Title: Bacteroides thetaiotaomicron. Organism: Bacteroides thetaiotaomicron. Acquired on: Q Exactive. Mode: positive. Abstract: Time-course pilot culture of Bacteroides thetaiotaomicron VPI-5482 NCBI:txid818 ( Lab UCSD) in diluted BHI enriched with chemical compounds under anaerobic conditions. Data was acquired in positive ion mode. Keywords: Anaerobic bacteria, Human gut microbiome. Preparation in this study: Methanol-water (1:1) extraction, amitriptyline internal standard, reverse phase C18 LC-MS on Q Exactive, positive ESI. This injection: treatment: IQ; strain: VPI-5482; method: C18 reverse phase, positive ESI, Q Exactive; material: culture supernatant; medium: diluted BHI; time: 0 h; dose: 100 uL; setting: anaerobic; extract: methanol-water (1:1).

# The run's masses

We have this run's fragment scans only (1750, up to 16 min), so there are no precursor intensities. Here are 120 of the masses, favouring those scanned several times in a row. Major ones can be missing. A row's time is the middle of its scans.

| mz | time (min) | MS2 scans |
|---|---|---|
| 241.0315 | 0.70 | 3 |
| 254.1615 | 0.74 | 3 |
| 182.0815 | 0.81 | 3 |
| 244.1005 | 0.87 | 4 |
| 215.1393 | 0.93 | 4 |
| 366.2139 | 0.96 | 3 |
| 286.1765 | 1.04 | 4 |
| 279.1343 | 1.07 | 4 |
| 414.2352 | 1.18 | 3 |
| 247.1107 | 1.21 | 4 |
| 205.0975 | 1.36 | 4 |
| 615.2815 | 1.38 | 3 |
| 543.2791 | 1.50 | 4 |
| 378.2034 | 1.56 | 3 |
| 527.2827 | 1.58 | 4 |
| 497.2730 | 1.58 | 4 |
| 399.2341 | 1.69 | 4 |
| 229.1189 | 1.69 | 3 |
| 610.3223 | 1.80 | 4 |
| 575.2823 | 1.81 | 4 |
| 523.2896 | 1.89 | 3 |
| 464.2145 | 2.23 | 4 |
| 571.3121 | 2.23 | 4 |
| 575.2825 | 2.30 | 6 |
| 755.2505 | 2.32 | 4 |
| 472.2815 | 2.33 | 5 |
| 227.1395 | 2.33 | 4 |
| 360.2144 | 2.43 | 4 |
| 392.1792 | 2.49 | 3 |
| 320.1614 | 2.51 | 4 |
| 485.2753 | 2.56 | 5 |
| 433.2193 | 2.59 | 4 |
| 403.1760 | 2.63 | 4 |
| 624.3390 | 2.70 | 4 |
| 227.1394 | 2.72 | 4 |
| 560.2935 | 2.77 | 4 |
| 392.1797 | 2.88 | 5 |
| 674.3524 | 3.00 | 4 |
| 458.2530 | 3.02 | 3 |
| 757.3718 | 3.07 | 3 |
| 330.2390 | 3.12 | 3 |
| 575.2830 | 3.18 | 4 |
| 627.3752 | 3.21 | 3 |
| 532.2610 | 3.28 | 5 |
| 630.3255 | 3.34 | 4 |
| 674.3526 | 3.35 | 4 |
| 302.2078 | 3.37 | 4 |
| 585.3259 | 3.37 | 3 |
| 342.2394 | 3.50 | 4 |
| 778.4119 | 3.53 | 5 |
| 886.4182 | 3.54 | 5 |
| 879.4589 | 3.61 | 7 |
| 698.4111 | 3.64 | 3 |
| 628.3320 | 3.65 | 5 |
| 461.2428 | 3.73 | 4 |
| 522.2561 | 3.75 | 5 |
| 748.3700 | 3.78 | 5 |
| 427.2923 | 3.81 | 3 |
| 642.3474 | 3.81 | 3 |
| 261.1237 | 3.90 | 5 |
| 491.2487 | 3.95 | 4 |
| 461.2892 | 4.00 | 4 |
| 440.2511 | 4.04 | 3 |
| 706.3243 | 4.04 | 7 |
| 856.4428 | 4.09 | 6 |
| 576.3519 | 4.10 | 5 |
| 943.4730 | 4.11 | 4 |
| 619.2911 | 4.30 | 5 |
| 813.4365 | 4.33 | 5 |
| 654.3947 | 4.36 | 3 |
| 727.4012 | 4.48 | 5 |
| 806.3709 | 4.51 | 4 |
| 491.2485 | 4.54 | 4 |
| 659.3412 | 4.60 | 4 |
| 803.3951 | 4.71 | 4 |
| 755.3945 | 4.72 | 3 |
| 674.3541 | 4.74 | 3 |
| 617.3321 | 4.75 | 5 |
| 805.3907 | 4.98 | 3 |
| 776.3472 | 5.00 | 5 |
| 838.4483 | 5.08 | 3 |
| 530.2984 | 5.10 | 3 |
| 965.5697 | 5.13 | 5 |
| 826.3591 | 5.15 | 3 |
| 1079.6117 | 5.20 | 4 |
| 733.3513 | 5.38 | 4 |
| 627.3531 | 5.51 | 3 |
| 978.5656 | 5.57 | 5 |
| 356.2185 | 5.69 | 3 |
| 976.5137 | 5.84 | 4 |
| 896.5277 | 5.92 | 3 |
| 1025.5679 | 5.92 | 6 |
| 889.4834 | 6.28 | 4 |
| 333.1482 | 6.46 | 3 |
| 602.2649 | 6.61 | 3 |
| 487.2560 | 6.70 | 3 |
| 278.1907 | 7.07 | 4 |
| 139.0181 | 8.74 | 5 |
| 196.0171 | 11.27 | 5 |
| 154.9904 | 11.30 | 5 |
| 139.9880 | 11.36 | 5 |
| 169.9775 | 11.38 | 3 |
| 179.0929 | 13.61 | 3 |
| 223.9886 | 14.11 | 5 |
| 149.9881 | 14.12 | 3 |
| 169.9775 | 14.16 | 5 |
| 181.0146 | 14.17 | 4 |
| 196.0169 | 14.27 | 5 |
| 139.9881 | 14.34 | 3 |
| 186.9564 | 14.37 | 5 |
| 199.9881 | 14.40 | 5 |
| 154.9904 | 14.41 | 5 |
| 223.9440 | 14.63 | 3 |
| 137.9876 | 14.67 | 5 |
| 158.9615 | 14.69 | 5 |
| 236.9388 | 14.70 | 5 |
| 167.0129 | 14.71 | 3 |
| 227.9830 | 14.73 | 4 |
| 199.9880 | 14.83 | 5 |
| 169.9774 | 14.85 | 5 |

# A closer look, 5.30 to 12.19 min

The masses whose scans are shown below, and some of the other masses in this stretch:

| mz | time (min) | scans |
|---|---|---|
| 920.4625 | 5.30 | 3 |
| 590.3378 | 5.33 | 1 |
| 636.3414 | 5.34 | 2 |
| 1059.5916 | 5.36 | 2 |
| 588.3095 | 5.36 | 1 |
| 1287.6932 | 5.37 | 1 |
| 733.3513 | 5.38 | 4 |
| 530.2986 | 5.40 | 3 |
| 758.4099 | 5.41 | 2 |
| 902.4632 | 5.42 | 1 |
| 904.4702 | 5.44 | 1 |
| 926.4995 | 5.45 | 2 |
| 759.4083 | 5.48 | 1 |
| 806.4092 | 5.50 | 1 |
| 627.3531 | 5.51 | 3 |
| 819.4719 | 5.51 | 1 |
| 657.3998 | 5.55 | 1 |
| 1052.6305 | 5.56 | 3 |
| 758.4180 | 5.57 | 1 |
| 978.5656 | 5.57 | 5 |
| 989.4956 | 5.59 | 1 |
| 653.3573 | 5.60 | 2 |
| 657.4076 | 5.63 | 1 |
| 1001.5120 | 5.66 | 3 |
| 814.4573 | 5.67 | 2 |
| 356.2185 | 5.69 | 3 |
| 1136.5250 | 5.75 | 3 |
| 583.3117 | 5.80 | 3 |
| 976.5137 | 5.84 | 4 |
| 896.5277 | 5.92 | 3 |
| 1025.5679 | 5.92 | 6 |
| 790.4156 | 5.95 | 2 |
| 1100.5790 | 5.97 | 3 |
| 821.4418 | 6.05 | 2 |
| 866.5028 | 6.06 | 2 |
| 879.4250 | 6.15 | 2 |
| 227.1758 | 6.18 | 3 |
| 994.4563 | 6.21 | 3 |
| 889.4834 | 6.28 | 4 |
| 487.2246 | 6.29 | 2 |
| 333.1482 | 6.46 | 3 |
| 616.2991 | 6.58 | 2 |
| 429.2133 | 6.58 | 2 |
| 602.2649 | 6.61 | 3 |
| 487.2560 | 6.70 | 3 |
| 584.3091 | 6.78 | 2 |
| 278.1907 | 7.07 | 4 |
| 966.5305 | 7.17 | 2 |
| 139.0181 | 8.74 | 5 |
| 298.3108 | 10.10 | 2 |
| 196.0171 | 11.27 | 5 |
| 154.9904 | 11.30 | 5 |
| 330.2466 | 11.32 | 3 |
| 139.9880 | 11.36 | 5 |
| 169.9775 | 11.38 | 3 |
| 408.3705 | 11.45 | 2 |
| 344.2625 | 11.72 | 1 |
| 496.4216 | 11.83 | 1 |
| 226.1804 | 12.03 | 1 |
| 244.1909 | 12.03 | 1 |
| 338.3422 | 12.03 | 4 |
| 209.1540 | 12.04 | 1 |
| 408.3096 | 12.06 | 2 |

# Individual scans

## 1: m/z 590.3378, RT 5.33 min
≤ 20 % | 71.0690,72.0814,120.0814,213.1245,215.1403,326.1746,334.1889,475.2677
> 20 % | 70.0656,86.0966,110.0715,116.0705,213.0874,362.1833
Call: Small ions: 120.0814 C8H10N+, 116.0705 C5H10NO2+, 110.0715 C5H8N3+, 86.0966 C5H12N+, 72.0814 C4H10N+, 70.0656 C4H8N+. Commonly read as 110.0715 (histidine immonium), 86.0966 (leucine or isoleucine immonium), 70.0656 (proline immonium), though other structures fit.

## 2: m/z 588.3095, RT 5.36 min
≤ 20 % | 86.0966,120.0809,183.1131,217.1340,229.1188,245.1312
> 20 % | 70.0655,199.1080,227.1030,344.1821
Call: Small ions: 120.0809 C8H10N+, 70.0655 C4H8N+. Commonly read as 70.0655 (proline immonium), though other structures fit.

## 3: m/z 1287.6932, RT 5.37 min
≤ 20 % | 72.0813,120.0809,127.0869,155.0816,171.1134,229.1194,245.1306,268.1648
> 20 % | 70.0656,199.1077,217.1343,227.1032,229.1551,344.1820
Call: Small ions: 127.0869 C6H11N2O+, 120.0809 C8H10N+, 70.0656 C4H8N+. Commonly read as 70.0656 (proline immonium), though other structures fit.

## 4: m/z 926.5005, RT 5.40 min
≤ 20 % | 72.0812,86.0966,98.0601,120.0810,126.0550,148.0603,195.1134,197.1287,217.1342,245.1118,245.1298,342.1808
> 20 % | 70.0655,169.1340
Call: [M+H]+ of C45H67N9O12; a weak lead is CCC(C)C(NC(=O)C(Cc1ccccc1)NC(=O)C1CCCN1C(=O)C1CCCN1C(=O)C(N)C(C)C)C(=O)NC(CCC(N)=O)C(=O)N1CCCC1C(=O)NC(CCC(=O)O)C(=O)O or something close to it.
Annotated peaks:
- 342.1808 C19H24N3O3+
- 217.1342 C13H17N2O+
- 197.1287 C10H17N2O2+
- 195.1134 C10H15N2O2+
- 169.1340 C9H17N2O+
- 148.0603 C5H10NO4+
- 126.0550 C6H8NO2+
- 120.0810 C8H10N+
- 98.0601 C5H8NO+
- 86.0966 C5H12N+
- 72.0812 C4H10N+
- 70.0655 C4H8N+
Structure candidates for C45H67N9O12 [M+H]+, most likely first:
- CCC(C)C(NC(=O)C(Cc1ccccc1)NC(=O)C1CCCN1C(=O)C1CCCN1C(=O)C(N)C(C)C)C(=O)NC(CCC(N)=O)C(=O)N1CCCC1C(=O)NC(CCC(=O)O)C(=O)O (15%)
- CC(C)CC(NC(=O)C(Cc1ccccc1)NC(=O)C1CCCN1C(=O)C1CCCN1C(=O)C(N)C(C)C)C(=O)NC(CCC(N)=O)C(=O)N1CCCC1C(=O)NC(CCC(=O)O)C(=O)O (in silico) (4%)
- other (81%)

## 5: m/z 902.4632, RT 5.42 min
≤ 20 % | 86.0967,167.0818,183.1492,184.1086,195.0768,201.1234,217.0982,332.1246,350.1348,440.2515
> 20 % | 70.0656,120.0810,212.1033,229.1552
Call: [M+H]+ of C42H63N9O13; a weak lead is CCC(C)C(NC(=O)C1CCCN1C(=O)C(CC(N)=O)NC(=O)C1CCCN1C(=O)C(NC(=O)C(CC(=O)O)NC(=O)C(CO)NC(=O)C(N)Cc1ccccc1)C(C)CC)C(=O)O or something close to it. Likely class: Peptidomimetics.
Annotated peaks:
- 350.1348 C16H20N3O6+
- 229.1552 C11H21N2O3+
- 217.0982 C12H13N2O2+
- 212.1033 C9H14N3O3+
- 201.1234 C9H17N2O3+
- 195.0768 C9H11N2O3+
- 184.1086 C8H14N3O2+
- 183.1492 C10H19N2O+
- 167.0818 C8H11N2O2+
- 120.0810 C8H10N+
- 86.0967 C5H12N+
- 70.0656 C4H8N+
Structure candidates for C42H63N9O13 [M+H]+, most likely first:
- CCC(C)C(NC(=O)C1CCCN1C(=O)C(CC(N)=O)NC(=O)C1CCCN1C(=O)C(NC(=O)C(CC(=O)O)NC(=O)C(CO)NC(=O)C(N)Cc1ccccc1)C(C)CC)C(=O)O (28%)
- CCC(C)C(NC(=O)C(CC(=O)O)NC(=O)C(CO)NC(=O)C(N)Cc1ccccc1)C(=O)N1CCCC1C(=O)NC(CC(N)=O)C(=O)N1CCCC1C(=O)NC(CC(C)C)C(=O)O (in silico) (3%)
- other (69%)

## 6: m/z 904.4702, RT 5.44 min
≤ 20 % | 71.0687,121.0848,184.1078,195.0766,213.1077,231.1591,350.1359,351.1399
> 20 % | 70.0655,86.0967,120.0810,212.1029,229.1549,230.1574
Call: C42H64N9O13+; most likely C42H63N9O13 as [M+H]+. No structure assigned. The selected precursor is its M+2 isotope peak.

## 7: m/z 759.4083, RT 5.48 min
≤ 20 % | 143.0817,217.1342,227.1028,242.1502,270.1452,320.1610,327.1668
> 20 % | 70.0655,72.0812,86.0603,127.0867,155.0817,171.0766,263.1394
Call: Tentative composition C36H55N8O10+. Another ion of the same compound would help confirm this.
Annotated peaks:
- 270.1452 C12H20N3O4+
- 263.1394 C14H19N2O3+
- 242.1502 C11H20N3O3+
- 227.1028 C10H15N2O4+
- 217.1342 C13H17N2O+
- 171.0766 C7H11N2O3+
- 155.0817 C7H11N2O2+
- 143.0817 C6H11N2O2+
- 127.0867 C6H11N2O+
- 86.0603 C4H8NO+
- 72.0812 C4H10N+
- 70.0655 C4H8N+

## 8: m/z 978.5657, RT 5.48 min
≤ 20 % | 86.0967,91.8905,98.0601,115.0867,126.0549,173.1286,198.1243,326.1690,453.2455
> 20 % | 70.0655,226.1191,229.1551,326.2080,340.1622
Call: Tentative composition C45H76N11O13+.
Annotated peaks:
- 326.1690 C11H20N9O3+
- 229.1551 C11H21N2O3+
- 226.1191 C10H16N3O3+
- 198.1243 C9H16N3O2+
- 173.1286 C8H17N2O2+
- 126.0549 C6H8NO2+
- 115.0867 C5H11N2O+
- 98.0601 C5H8NO+
- 86.0967 C5H12N+
- 70.0655 C4H8N+

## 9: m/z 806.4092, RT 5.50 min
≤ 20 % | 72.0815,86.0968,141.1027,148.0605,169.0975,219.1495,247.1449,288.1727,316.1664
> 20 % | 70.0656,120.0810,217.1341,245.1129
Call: Likely CC(NC(=O)C(NC(=O)C(N)Cc1ccccc1)C(C)C)C(=O)N1CCCC1C(=O)NC(Cc1ccccc1)C(=O)N1CCCC1C(=O)NC(CCC(=O)O)C(=O)O or a close isomer (C41H55N7O10, [M+H]+).
Annotated peaks:
- 247.1449 C14H19N2O2+
- 245.1129 C10H17N2O5+
- 219.1495 C13H19N2O+
- 217.1341 C13H17N2O+
- 169.0975 C8H13N2O2+
- 141.1027 C7H13N2O+
- 120.0810 C8H10N+
- 86.0968 C5H12N+
- 72.0815 C4H10N+
- 70.0656 C4H8N+

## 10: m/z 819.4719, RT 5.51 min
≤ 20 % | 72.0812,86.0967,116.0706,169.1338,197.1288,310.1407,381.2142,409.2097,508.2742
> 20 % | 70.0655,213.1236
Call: Small ions: 169.1338 C9H17N2O+, 116.0706 C5H10NO2+, 72.0812 C4H10N+, 70.0655 C4H8N+. Commonly read as 70.0655 (proline immonium), though other structures fit.

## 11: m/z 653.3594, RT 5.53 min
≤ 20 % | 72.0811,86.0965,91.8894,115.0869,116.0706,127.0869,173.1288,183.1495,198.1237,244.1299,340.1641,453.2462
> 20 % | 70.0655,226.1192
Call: C29H49N8O9+; most likely C29H48N8O9 as [M+H]+. No structure assigned.
Annotated peaks:
- 453.2462 C20H33N6O6+
- 226.1192 C10H16N3O3+
- 198.1237 C9H16N3O2+
- 183.1495 C10H19N2O+
- 173.1288 C8H17N2O2+
- 127.0869 C6H11N2O+
- 116.0706 C5H10NO2+
- 115.0869 C5H11N2O+
- 86.0965 C5H12N+
- 72.0811 C4H10N+
- 70.0655 C4H8N+

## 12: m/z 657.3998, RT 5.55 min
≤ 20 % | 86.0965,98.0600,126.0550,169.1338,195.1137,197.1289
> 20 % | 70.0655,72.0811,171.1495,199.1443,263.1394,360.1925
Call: [M+H]+ of C34H52N6O7; a weak lead is CC(C)C(N)C(=O)NC(C(=O)NC(C(=O)N1CCCC1C(=O)N1CCCC1C(=O)NC(Cc1ccccc1)C(=O)O)C(C)C)C(C)C or something close to it.
Annotated peaks:
- 360.1925 C19H26N3O4+
- 263.1394 C14H19N2O3+
- 199.1443 C10H19N2O2+
- 197.1289 C10H17N2O2+
- 195.1137 C10H15N2O2+
- 171.1495 C9H19N2O+
- 169.1338 C9H17N2O+
- 126.0550 C6H8NO2+
- 98.0600 C5H8NO+
- 72.0811 C4H10N+
- 70.0655 C4H8N+

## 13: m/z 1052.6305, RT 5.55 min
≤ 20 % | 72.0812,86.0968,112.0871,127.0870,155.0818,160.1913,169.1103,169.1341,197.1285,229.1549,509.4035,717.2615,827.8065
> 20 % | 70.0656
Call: Small ions: 169.1341 C9H17N2O+, 155.0818 C7H11N2O2+, 127.0870 C6H11N2O+, 112.0871 C5H10N3+, 86.0968 C5H12N+, 72.0812 C4H10N+, 70.0656 C4H8N+. Commonly read as 70.0656 (proline immonium), though other structures fit.

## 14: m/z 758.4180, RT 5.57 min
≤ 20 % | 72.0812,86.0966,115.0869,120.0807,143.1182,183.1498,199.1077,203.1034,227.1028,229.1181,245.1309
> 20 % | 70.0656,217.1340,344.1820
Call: Small ions: 120.0807 C8H10N+, 115.0869 C5H11N2O+, 86.0966 C5H12N+, 72.0812 C4H10N+, 70.0656 C4H8N+. Commonly read as 70.0656 (proline immonium), though other structures fit. Tentative formulas, best first: C47H56N3O6+, score 0.09.

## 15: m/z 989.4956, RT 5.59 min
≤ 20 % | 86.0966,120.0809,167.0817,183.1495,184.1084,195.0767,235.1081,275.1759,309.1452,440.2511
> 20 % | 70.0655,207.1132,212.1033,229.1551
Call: Tentative composition C45H69N10O15+.
Annotated peaks:
- 235.1081 C12H15N2O3+
- 229.1551 C11H21N2O3+
- 212.1033 C9H14N3O3+
- 207.1132 C11H15N2O2+
- 195.0767 C9H11N2O3+
- 184.1084 C8H14N3O2+
- 167.0817 C8H11N2O2+
- 120.0809 C8H10N+
- 86.0966 C5H12N+
- 70.0655 C4H8N+

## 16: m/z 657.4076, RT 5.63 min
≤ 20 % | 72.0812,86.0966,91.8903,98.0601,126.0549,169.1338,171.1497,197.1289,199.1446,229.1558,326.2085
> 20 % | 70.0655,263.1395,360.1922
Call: Small ions: 171.1497 C9H19N2O+, 169.1338 C9H17N2O+, 126.0549 C6H8NO2+, 98.0601 C5H8NO+, 86.0966 C5H12N+, 72.0812 C4H10N+, 70.0655 C4H8N+. Commonly read as 70.0655 (proline immonium), though other structures fit. Tentative formulas, best first: C32H57N4O10+, score 0.10.

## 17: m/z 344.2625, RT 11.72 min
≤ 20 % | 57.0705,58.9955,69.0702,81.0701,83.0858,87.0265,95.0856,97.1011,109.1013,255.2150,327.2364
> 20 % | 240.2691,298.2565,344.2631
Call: C19H38NO2S+; most likely C19H37NO2S as [M+H]+. No structure assigned.
Annotated peaks:
- 344.2631 precursor
- 327.2364 C19H35O2S+
- 298.2565 C18H36NS+
- 255.2150 C16H31S+
- 240.2691 C16H34N+
- 109.1013 C8H13+
- 97.1011 C7H13+
- 95.0856 C7H11+
- 87.0265 C4H7S+
- 83.0858 C6H11+
- 81.0701 C6H9+
- 69.0702 C5H9+
- 58.9955 C2H3S+
- 57.0705 C4H9+
Structure candidates for C19H37NO2S [M+H]+, most likely first:
- CCCCCCCCCCCCCCCC1NC(C(=O)O)CS1 (in silico) (21%)
- other (79%)

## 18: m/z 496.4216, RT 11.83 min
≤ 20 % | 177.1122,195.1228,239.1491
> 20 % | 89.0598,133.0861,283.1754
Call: C26H58NO7+; most likely C26H54O7 as [M+NH4]+. No structure assigned.
Annotated peaks:
- 283.1754 C12H27O7+

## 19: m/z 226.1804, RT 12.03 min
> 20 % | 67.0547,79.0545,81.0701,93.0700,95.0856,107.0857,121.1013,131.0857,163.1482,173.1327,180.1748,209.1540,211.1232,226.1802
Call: Composition C13H24NO2+; not identified further.
Annotated peaks:
- 226.1802 precursor
- 209.1540 C13H21O2+
- 180.1748 C12H22N+
- 173.1327 C13H17+
- 163.1482 C12H19+
- 131.0857 C10H11+
- 121.1013 C9H13+
- 107.0857 C8H11+
- 95.0856 C7H11+
- 93.0700 C7H9+
- 81.0701 C6H9+
- 79.0545 C6H7+
- 67.0547 C5H7+

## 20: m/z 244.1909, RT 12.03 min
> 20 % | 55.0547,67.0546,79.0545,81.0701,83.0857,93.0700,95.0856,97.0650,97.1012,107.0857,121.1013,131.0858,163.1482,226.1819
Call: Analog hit: Brassylic acid | O=C(O)CCCCCCCCCCCC(=O)O | [M+H]+ | delta -0.9840 | +HN -O. Ion C13H26NO3+, neutral C13H25NO3. Suggests O replaced by NH (such as acid to amide). The formula is firmer than the structure.
Annotated peaks:
- 163.1482 C12H19+
- 131.0858 C10H11+
- 121.1013 C9H13+
- 107.0857 C8H11+
- 97.1012 C7H13+
- 97.0650 C6H9O+
- 95.0856 C7H11+
- 93.0700 C7H9+
- 83.0857 C6H11+
- 81.0701 C6H9+
- 79.0545 C6H7+
- 67.0546 C5H7+
- 55.0547 C4H7+

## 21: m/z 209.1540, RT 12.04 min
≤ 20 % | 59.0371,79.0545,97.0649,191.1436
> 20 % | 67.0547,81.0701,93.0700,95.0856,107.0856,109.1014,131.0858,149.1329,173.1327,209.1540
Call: Composition C13H21O2+; not identified further.
Annotated peaks:
- 209.1540 precursor
- 191.1436 C13H19O+
- 173.1327 C13H17+
- 149.1329 C11H17+
- 131.0858 C10H11+
- 109.1014 C8H13+
- 107.0856 C8H11+
- 97.0649 C6H9O+
- 95.0856 C7H11+
- 93.0700 C7H9+
- 81.0701 C6H9+
- 79.0545 C6H7+
- 67.0547 C5H7+

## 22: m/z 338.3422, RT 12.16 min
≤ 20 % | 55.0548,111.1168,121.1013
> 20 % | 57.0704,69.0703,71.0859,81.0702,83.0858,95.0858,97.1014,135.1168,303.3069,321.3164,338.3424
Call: C22H43NO, seen as [M+H]+: FA 22:1 amide.
Annotated peaks:
- 338.3424 precursor
- 321.3164 C22H41O+
- 135.1168 C10H15+
- 121.1013 C9H13+
- 111.1168 C8H15+
- 97.1014 C7H13+
- 95.0858 C7H11+
- 83.0858 C6H11+
- 81.0702 C6H9+
- 71.0859 C5H11+
- 69.0703 C5H9+
- 57.0704 C4H9+
- 55.0548 C4H7+

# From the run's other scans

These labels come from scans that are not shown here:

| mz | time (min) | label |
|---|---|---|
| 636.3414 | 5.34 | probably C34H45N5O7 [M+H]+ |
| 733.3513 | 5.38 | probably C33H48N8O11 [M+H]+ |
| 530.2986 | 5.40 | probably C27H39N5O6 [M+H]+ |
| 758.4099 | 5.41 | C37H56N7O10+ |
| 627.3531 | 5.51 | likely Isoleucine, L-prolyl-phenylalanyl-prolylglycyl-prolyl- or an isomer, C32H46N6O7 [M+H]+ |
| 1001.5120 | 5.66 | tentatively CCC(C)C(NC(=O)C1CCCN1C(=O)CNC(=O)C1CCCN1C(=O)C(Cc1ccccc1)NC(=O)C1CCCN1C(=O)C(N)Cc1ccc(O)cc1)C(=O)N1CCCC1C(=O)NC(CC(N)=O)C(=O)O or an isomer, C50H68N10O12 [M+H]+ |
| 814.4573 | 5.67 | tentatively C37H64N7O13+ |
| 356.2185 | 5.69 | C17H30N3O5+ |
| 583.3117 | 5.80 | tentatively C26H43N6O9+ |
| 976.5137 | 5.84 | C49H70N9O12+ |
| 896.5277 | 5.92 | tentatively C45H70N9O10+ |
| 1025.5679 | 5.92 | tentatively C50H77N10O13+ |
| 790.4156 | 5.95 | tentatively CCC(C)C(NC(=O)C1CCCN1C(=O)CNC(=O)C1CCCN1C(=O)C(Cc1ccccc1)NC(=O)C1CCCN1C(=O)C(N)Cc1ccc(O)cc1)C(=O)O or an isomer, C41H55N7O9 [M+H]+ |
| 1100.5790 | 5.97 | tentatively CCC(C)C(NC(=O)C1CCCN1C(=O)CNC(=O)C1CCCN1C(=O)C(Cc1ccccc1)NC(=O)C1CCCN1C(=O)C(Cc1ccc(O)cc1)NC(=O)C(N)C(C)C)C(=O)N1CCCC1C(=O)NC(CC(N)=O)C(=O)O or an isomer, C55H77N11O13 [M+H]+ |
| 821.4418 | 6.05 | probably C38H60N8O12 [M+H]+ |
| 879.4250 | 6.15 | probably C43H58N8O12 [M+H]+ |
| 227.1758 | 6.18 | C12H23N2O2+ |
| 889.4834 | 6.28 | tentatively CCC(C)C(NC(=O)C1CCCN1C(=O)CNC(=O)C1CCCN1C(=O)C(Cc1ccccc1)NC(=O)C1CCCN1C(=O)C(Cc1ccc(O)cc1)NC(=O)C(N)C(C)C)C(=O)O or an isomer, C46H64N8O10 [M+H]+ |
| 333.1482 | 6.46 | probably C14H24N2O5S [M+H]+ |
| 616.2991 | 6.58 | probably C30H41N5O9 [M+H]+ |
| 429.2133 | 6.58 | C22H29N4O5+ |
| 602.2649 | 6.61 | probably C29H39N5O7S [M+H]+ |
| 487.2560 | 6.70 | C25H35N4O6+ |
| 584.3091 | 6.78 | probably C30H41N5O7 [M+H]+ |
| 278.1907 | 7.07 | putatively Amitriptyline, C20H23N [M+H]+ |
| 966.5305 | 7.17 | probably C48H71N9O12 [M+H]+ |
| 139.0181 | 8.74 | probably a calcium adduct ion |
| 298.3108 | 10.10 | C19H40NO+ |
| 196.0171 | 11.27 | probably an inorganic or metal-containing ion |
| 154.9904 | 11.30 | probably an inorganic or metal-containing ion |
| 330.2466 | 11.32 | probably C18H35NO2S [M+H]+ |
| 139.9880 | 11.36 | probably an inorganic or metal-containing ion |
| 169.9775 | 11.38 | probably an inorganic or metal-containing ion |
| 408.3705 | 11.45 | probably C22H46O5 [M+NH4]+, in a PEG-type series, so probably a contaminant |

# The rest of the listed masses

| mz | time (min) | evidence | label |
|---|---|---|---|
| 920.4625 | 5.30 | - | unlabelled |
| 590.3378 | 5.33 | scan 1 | unlabelled |
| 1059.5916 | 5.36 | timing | probably [2M+H]+ of the molecule that gives 530.2986 (C27H39N5O6) |
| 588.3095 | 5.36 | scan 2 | unlabelled |
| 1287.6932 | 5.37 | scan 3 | unlabelled |
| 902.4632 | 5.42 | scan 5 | tentatively CCC(C)C(NC(=O)C1CCCN1C(=O)C(CC(N)=O)NC(=O)C1CCCN1C(=O)C(NC(=O)C(CC(=O)O)NC(=O)C(CO)NC(=O)C(N)Cc1ccccc1)C(C)CC)C(=O)O or an isomer, C42H63N9O13 [M+H]+ |
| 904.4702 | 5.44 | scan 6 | perhaps an isotope peak of C42H64N9O13+ |
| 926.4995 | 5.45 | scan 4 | tentatively CCC(C)C(NC(=O)C(Cc1ccccc1)NC(=O)C1CCCN1C(=O)C1CCCN1C(=O)C(N)C(C)C)C(=O)NC(CCC(N)=O)C(=O)N1CCCC1C(=O)NC(CCC(=O)O)C(=O)O or an isomer, C45H67N9O12 [M+H]+ |
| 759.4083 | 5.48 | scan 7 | tentatively C36H55N8O10+ |
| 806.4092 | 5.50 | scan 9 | likely CC(NC(=O)C(NC(=O)C(N)Cc1ccccc1)C(C)C)C(=O)N1CCCC1C(=O)NC(Cc1ccccc1)C(=O)N1CCCC1C(=O)NC(CCC(=O)O)C(=O)O or an isomer, C41H55N7O10 [M+H]+ |
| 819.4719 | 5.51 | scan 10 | unlabelled |
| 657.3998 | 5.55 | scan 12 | tentatively CC(C)C(N)C(=O)NC(C(=O)NC(C(=O)N1CCCC1C(=O)N1CCCC1C(=O)NC(Cc1ccccc1)C(=O)O)C(C)C)C(C)C or an isomer, C34H52N6O7 [M+H]+ |
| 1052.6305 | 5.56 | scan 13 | unlabelled |
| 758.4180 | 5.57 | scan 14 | unlabelled |
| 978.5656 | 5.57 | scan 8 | tentatively C45H76N11O13+ |
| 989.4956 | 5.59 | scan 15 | tentatively C45H69N10O15+ |
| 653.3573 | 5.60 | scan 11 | probably C29H48N8O9 [M+H]+ |
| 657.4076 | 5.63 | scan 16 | unlabelled |
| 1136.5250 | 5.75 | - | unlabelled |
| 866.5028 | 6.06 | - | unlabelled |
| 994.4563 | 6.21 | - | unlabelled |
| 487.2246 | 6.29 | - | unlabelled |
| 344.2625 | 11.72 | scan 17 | probably C19H37NO2S [M+H]+ |
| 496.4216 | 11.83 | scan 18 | probably C26H54O7 [M+NH4]+, in a PEG-type series, so probably a contaminant |
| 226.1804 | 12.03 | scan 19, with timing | probably [M+H-H2O]+ of the molecule that gives 244.1909 (C13H25NO3) |
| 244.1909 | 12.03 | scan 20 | probably C13H25NO3 [M+H]+ |
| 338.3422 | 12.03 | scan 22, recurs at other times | putatively FA 22:1 amide, C22H43NO [M+H]+, usually a lab contaminant (perhaps background, or a peak's tail) |
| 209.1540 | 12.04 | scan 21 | C13H21O2+ |
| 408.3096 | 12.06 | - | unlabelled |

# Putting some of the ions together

- At 5.40 min, 2 masses probably come from one molecule, C27H39N5O6: 530.2986 [M+H]+ and 1059.5916 [2M+H]+.
- At 12.03 min, 2 masses probably come from one molecule, C13H25NO3: 244.1909 [M+H]+ and 226.1804 [M+H-H2O]+.